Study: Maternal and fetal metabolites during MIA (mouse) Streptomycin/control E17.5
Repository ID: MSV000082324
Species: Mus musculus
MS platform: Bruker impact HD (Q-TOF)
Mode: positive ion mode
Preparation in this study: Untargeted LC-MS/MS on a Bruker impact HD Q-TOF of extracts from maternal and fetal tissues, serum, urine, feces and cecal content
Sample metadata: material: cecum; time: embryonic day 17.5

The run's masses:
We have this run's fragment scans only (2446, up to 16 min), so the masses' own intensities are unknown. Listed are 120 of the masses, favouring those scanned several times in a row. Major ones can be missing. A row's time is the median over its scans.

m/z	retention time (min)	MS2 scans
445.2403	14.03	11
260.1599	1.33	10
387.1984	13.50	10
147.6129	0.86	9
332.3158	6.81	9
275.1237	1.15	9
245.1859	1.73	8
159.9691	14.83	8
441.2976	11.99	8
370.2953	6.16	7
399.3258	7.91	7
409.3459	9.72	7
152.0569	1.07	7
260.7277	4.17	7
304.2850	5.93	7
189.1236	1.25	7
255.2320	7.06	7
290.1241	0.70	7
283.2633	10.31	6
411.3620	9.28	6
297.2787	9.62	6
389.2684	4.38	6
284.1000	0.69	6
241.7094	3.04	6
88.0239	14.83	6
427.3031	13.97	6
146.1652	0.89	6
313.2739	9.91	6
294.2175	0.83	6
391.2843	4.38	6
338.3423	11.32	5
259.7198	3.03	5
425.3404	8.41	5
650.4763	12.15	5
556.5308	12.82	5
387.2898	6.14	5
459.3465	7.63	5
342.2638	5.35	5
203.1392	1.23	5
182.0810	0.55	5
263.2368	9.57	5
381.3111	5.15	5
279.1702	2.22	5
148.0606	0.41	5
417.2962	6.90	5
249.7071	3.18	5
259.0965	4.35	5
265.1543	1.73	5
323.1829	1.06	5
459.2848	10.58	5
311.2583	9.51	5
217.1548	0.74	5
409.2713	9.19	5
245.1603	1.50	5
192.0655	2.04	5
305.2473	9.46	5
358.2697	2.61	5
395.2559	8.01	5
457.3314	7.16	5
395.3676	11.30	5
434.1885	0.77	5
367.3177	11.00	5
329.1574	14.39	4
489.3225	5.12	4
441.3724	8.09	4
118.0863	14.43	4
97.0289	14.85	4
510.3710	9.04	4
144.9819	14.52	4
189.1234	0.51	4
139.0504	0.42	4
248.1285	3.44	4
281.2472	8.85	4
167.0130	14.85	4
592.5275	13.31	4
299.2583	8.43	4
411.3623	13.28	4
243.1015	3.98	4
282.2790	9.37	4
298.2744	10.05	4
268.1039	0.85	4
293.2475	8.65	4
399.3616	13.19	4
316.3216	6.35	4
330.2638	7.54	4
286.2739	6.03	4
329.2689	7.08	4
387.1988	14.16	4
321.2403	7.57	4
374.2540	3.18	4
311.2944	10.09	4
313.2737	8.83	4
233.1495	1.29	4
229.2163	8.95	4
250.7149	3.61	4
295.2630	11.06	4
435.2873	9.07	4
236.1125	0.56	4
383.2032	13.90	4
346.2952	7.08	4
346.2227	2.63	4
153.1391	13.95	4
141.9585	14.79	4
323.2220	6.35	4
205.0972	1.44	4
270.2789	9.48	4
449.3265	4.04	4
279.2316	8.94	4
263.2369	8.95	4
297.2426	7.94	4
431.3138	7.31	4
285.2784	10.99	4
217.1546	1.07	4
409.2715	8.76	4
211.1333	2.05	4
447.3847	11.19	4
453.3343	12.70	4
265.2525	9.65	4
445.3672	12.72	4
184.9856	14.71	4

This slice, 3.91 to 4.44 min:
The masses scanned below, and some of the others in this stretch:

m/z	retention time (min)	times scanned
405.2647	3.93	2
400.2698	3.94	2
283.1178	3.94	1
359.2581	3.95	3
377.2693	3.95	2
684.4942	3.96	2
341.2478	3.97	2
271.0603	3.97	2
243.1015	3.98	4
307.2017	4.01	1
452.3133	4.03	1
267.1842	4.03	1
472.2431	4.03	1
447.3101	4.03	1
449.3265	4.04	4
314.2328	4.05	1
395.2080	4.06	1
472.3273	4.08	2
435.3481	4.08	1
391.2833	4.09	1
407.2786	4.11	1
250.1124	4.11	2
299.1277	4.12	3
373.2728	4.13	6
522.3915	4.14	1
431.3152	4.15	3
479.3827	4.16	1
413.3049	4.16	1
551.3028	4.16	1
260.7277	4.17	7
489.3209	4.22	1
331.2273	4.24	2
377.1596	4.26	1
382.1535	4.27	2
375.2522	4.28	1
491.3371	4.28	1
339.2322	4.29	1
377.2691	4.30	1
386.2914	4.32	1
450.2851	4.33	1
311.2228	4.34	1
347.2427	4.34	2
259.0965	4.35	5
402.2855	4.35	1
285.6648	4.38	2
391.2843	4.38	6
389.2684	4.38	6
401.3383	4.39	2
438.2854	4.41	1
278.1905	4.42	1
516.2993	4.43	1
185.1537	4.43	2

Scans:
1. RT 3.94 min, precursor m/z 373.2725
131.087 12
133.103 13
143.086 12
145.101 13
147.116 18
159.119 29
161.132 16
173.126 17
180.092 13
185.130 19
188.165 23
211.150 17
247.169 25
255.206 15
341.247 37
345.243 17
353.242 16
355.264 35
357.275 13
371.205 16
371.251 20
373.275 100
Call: Tentative composition C24H37O3+.

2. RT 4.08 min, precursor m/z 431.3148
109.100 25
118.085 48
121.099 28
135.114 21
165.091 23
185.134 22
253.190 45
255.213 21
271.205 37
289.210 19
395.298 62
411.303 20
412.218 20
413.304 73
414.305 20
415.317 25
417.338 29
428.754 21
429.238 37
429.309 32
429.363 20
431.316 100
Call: Ion formula C27H43O4+; adduct and structure open.

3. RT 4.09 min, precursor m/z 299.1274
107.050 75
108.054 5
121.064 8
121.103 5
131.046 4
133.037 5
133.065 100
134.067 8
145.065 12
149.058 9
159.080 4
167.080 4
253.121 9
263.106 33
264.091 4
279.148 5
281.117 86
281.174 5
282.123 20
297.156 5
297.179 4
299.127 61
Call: Likely Enterolactone, O=C1OCC(Cc2cccc(O)c2)C1Cc1cccc(O)c1 (C18H18O4, [M+H]+). Class: Furanoid lignans.
Structure candidates for C18H18O4 [M+H]+, most likely first: Enterolactone, O=C1OCC(Cc2cccc(O)c2)C1Cc1cccc(O)c1, p=86%; other, p=14%
Annotated peaks: 107.050 C7H7O+ (piece *Cc1cccc(O)c1); 121.064 C8H9O+; 133.065 C9H9O+; 145.065 C10H9O+; 159.080 C11H11O+; 281.117 C18H17O3+ (loss of H2O); 299.127 C18H19O4+ (precursor)

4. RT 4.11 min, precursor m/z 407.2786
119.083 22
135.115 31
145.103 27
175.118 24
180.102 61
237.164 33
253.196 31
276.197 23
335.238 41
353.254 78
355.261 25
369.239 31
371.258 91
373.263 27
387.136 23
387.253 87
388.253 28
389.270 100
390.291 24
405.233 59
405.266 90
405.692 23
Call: C24H39O5+; most likely C24H38O5 as [M+H]+. No structure assigned.

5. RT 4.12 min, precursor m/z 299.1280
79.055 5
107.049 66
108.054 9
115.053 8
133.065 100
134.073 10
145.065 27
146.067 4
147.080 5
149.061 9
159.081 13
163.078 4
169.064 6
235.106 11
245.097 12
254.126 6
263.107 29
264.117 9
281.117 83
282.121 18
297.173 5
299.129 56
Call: Tentative: Enterolactone (C18H18O4, [M+H]+), O=C1OCC(Cc2cccc(O)c2)C1Cc1cccc(O)c1, or a close isomer. Class: Lignans, neolignans and related compounds > Furanoid lignans.
Annotated peaks: 107.049 C7H7O+; 115.053 C9H7+; 133.065 C9H9O+; 134.073 C9H10O+•; 145.065 C10H9O+; 149.061 C9H9O2+; 159.081 C11H11O+; 245.097 C18H13O+ (loss of 3 H2O); 263.107 C18H15O2+ (loss of 2 H2O); 281.117 C18H17O3+ (loss of H2O); 299.129 C18H19O4+ (precursor)

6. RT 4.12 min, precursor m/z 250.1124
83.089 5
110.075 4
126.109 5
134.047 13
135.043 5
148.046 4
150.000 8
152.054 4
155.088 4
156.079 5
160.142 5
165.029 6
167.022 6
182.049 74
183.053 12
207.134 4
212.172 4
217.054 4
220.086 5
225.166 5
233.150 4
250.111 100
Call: Precursor loses C5H8 to 182.049.

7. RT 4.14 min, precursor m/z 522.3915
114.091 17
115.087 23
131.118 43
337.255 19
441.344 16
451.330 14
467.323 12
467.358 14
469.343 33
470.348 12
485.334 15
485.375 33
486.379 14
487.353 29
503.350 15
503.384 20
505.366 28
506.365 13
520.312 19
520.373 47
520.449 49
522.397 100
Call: Precursor loses NH3 to 505.366. Fragments with one fitting formula: 131.118 C6H15N2O+.

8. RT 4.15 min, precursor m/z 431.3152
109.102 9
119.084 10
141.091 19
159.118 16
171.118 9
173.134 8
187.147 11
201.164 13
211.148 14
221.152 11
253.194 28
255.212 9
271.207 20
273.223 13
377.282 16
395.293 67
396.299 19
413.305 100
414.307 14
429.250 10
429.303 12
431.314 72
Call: Ion formula C27H43O4+; adduct and structure open. Class: Steroids and steroid derivatives.
Annotated peaks: 141.091 C8H13O2+; 171.118 C13H15+; 201.164 C15H21+; 211.148 C16H19+; 253.194 C19H25+; 255.212 C19H27+; 271.207 C19H27O+; 413.305 C27H41O3+ (loss of H2O); 431.314 C27H43O4+ (precursor)

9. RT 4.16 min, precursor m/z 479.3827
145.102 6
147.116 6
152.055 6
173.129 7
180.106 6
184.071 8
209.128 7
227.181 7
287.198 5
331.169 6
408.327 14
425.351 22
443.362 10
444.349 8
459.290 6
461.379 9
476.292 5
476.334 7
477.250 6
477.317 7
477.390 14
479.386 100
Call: Precursor loses 2 H2O to 443.362, 3 H2O to 425.351. Fragments with one fitting formula: 173.129 C8H17N2O2+.

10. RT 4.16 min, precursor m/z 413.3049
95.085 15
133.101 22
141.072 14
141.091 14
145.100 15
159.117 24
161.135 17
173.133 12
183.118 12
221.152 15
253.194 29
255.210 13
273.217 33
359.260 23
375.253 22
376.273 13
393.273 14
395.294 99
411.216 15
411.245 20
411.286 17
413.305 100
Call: Ion formula C27H41O3+; adduct and structure open.

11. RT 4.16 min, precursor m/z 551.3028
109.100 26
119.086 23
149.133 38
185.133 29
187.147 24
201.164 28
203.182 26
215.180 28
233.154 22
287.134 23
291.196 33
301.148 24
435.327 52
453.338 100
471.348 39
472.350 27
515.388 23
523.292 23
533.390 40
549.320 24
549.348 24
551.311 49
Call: Tentative composition C30H47O7S+.
Annotated peaks: 109.100 C8H13+; 119.086 C9H11+; 149.133 C11H17+; 185.133 C14H17+; 201.164 C15H21+; 203.182 C12H27S+; 215.180 C16H23+; 233.154 C15H21O2+; 291.196 C18H27O3+; 301.148 C15H25O4S+; 453.338 C30H45O3+ (loss of H2O4S); 471.348 C30H47O4+ (loss of SO3)

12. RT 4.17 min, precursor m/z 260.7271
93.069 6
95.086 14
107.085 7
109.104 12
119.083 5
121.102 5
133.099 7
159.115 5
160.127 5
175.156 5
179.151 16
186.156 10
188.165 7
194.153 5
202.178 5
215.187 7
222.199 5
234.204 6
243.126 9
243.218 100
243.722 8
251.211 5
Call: Not annotated.

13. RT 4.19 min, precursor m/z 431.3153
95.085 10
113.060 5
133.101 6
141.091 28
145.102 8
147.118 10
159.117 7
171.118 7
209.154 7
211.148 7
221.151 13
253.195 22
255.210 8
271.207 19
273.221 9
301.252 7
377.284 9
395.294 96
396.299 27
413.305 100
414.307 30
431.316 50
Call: Ion formula C27H43O4+; adduct and structure open. Class: Steroids and steroid derivatives.
Annotated peaks: 95.085 C7H11+; 113.060 C6H9O2+; 133.101 C10H13+; 141.091 C8H13O2+; 147.118 C11H15+; 159.117 C12H15+; 171.118 C13H15+; 209.154 C13H21O2+; 211.148 C16H19+; 253.195 C19H25+; 255.210 C19H27+; 271.207 C19H27O+; 273.221 C19H29O+; 301.252 C21H33O+; 377.284 C27H37O+ (loss of 3 H2O); 395.294 C27H39O2+ (loss of 2 H2O); 413.305 C27H41O3+ (loss of H2O); 431.316 C27H43O4+ (precursor)

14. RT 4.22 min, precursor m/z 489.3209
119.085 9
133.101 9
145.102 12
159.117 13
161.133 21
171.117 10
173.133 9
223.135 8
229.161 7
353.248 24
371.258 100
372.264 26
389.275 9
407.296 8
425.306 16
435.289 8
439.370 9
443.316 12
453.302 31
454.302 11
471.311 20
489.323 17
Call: Ion formula C29H45O6+; adduct and structure open.
Annotated peaks: 119.085 C9H11+; 133.101 C10H13+; 159.117 C12H15+; 161.133 C12H17+; 171.117 C13H15+; 173.133 C13H17+; 353.248 C24H33O2+; 371.258 C24H35O3+; 407.296 C28H39O2+; 425.306 C28H41O3+ (loss of CH2O2 + H2O); 435.289 C29H39O3+ (loss of 3 H2O); 443.316 C28H43O4+ (loss of CH2O2); 471.311 C29H43O5+ (loss of H2O); 489.323 C29H45O6+ (precursor)

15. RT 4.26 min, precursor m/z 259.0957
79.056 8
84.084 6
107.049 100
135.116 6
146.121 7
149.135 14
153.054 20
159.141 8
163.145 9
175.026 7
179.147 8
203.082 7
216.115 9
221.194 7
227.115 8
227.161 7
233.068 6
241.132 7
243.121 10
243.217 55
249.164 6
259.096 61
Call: C15H15O4+; most likely C15H14O4 as [M+H]+. No structure assigned. A better scan would help confirm this.
Structure candidates for C15H14O4 [M+H]+, most likely first: Davidigenin, O=C(CCc1ccc(O)cc1)c1ccc(O)cc1O, p=15%; other, p=85%
Annotated peaks: 107.049 C7H7O+; 153.054 C8H9O3+; 259.096 C15H15O4+ (precursor)

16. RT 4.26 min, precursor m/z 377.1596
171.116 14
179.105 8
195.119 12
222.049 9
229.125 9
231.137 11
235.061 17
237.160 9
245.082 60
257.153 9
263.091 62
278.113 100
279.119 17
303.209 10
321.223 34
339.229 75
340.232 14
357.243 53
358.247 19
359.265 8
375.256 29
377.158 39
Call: Tentative composition C20H25O7+.

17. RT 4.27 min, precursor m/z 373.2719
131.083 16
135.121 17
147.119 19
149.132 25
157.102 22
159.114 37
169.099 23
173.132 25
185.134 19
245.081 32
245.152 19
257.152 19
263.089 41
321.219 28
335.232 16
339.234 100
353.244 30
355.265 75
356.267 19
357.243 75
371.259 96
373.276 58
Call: Tentative composition C24H37O3+. A better scan would help confirm this.

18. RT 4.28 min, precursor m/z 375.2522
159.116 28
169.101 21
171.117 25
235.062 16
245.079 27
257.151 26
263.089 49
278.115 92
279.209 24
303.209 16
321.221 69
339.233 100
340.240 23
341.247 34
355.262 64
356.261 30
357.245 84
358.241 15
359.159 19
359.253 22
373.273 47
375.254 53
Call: Ion formula C23H35O4+; adduct and structure open. A better scan would help confirm this.

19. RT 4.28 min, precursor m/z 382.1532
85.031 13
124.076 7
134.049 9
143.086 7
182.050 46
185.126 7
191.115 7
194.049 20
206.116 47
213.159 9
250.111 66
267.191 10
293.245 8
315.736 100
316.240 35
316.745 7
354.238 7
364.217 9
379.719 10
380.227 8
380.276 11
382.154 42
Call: Ion formula C16H24N5O4S+; adduct and structure open. Class: Purine nucleosides. A better scan would help confirm this.
Annotated peaks: 124.076 C7H10NO+; 143.086 C11H11+; 182.050 C6H8N5S+; 206.116 C10H14N4O+•; 213.159 C11H21N2O2+; 382.154 C16H24N5O4S+ (precursor)

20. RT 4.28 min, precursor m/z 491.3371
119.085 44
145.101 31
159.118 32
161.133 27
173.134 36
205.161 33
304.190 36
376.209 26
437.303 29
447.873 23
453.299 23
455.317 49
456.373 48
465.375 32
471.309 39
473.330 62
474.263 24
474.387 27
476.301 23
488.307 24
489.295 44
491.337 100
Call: Tentative composition C29H47O6+.

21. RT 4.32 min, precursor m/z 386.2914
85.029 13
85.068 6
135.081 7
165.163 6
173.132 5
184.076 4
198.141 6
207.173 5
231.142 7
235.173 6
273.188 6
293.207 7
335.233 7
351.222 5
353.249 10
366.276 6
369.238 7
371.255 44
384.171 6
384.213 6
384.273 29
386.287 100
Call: Fragments with one fitting formula: 173.132 C13H17+.

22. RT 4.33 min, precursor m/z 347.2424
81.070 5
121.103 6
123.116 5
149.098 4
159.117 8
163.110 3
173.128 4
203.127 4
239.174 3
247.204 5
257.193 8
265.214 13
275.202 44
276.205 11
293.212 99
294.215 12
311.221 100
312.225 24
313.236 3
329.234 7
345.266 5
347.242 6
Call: C18H35O6+; most likely C18H34O6 as [M+H]+. No structure assigned. A better scan would help confirm this.
Structure candidates for C18H34O6 [M+H]+, most likely first: Phloionic acid, O=C(O)CCCCCCCC(O)C(O)CCCCCCCC(=O)O, p=28%; other, p=72%
Annotated peaks: 81.070 C6H9+; 123.116 C9H15+; 159.117 C12H15+; 275.202 C18H27O2+; 293.212 C18H29O3+ (loss of 3 H2O); 311.221 C18H31O4+ (loss of 2 H2O); 347.242 C18H35O6+ (precursor)

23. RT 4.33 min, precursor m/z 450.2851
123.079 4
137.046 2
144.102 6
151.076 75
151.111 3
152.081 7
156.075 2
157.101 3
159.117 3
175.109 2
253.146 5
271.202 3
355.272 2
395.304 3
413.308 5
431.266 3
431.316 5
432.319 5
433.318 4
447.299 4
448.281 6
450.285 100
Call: Tentative composition C25H40NO6+.
Annotated peaks: 144.102 C7H14NO2+; 151.076 C9H11O2+; 450.285 C25H40NO6+ (precursor)

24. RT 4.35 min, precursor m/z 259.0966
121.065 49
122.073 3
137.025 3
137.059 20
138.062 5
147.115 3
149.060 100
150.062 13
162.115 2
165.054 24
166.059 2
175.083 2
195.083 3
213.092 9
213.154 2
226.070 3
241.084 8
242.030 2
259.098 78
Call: O-Desmethylangolensin, CC(C(=O)c1ccc(O)cc1O)c1ccc(O)cc1; C15H14O4, [M+H]+. No standard was run. Class: Stilbenes.
Structure candidates for C15H14O4 [M+H]+, most likely first: O-Desmethylangolensin, CC(C(=O)c1ccc(O)cc1O)c1ccc(O)cc1, p=95%; other, p=5%
Annotated peaks: 121.065 C8H9O+ (piece *C(C)c1ccc(O)cc1); 137.059 C8H9O2+; 149.060 C9H9O2+ (piece *C(=O)C(C)c1ccc(O)cc1); 165.054 C9H9O3+ (piece *C(C)C(=O)c1ccc(O)cc1O); 213.092 C14H13O2+ (loss of CH2O2); 259.098 C15H15O4+ (precursor)

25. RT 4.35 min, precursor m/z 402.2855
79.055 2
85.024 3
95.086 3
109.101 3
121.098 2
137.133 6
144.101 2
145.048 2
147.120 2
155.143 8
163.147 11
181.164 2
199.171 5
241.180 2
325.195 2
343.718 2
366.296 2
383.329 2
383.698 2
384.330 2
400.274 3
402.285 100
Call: Fragments with one fitting formula: 109.101 C8H13+, 95.086 C7H11+.

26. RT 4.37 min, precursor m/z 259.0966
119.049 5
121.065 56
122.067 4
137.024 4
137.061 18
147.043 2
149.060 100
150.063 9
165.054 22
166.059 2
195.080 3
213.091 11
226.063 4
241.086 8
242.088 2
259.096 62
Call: O-Desmethylangolensin, CC(C(=O)c1ccc(O)cc1O)c1ccc(O)cc1; C15H14O4, [M+H]+. No standard was run. Class: Stilbenes.
Structure candidates for C15H14O4 [M+H]+, most likely first: O-Desmethylangolensin, CC(C(=O)c1ccc(O)cc1O)c1ccc(O)cc1, p=97%; other, p=3%
Annotated peaks: 119.049 C8H7O+; 121.065 C8H9O+ (piece *C(C)c1ccc(O)cc1); 137.024 C7H5O3+ (piece *C(=O)c1ccc(O)cc1O); 149.060 C9H9O2+ (piece *C(=O)C(C)c1ccc(O)cc1); 165.054 C9H9O3+ (piece *C(C)C(=O)c1ccc(O)cc1O); 213.091 C14H13O2+ (loss of CH2O2); 241.086 C15H13O3+ (loss of H2O); 259.096 C15H15O4+ (precursor)

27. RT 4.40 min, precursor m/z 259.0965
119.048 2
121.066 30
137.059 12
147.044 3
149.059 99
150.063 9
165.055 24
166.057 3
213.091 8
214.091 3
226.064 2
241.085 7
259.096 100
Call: O-Desmethylangolensin, CC(C(=O)c1ccc(O)cc1O)c1ccc(O)cc1; C15H14O4, [M+H]+. No standard was run. Class: Stilbenes.
Structure candidates for C15H14O4 [M+H]+, most likely first: O-Desmethylangolensin, CC(C(=O)c1ccc(O)cc1O)c1ccc(O)cc1, p=97%; other, p=3%
Annotated peaks: 121.066 C8H9O+ (piece *C(C)c1ccc(O)cc1); 137.059 C8H9O2+; 149.059 C9H9O2+ (piece *C(=O)C(C)c1ccc(O)cc1); 165.055 C9H9O3+ (piece *C(C)C(=O)c1ccc(O)cc1O); 213.091 C14H13O2+ (loss of CH2O2); 259.096 C15H15O4+ (precursor)

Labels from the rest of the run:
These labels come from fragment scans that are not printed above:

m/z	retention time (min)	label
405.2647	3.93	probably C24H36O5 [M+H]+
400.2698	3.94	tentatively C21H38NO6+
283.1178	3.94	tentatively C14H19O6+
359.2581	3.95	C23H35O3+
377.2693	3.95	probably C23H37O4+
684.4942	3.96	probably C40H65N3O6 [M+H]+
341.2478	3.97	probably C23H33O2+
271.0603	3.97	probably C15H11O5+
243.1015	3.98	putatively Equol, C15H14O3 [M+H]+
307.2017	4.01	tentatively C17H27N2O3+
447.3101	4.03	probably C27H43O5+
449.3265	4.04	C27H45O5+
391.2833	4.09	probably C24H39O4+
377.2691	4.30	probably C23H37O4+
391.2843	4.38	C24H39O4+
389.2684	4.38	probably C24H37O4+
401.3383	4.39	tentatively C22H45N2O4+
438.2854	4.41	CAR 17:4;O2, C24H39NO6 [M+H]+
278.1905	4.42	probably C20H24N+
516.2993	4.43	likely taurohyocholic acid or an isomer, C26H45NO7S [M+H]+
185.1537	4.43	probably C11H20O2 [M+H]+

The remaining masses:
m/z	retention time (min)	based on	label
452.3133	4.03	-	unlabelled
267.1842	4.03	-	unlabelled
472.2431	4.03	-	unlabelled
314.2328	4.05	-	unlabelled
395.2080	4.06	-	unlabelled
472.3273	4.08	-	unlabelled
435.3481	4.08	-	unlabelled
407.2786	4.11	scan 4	probably C24H38O5 [M+H]+
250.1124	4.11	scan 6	unlabelled
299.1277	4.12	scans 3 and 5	likely Enterolactone, C18H18O4 [M+H]+
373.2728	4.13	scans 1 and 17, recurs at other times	tentatively C24H37O3+ (perhaps background, or a peak's tail)
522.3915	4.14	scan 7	unlabelled
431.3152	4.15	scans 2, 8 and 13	probably C27H43O4+
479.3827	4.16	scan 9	unlabelled
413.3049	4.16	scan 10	probably C27H41O3+
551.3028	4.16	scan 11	tentatively C30H47O7S+
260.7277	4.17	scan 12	unlabelled
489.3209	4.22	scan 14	C29H45O6+
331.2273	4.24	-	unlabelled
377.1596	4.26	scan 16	tentatively C20H25O7+
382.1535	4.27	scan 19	probably C16H24N5O4S+
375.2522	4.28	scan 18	probably C23H35O4+
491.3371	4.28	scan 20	tentatively C29H47O6+
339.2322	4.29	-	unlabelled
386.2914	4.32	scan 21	unlabelled
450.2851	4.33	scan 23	tentatively C25H40NO6+
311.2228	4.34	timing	probably [M+H-2H2O]+ of the molecule that gives 347.2427 (C18H34O6)
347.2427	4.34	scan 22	probably C18H34O6 [M+H]+
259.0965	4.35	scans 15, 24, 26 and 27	O-Desmethylangolensin, C15H14O4 [M+H]+
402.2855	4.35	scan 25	unlabelled
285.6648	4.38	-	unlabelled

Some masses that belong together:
- At 4.34 min, 2 masses probably come from one molecule, C18H34O6: 347.2427 [M+H]+ and 311.2228 [M+H-2H2O]+.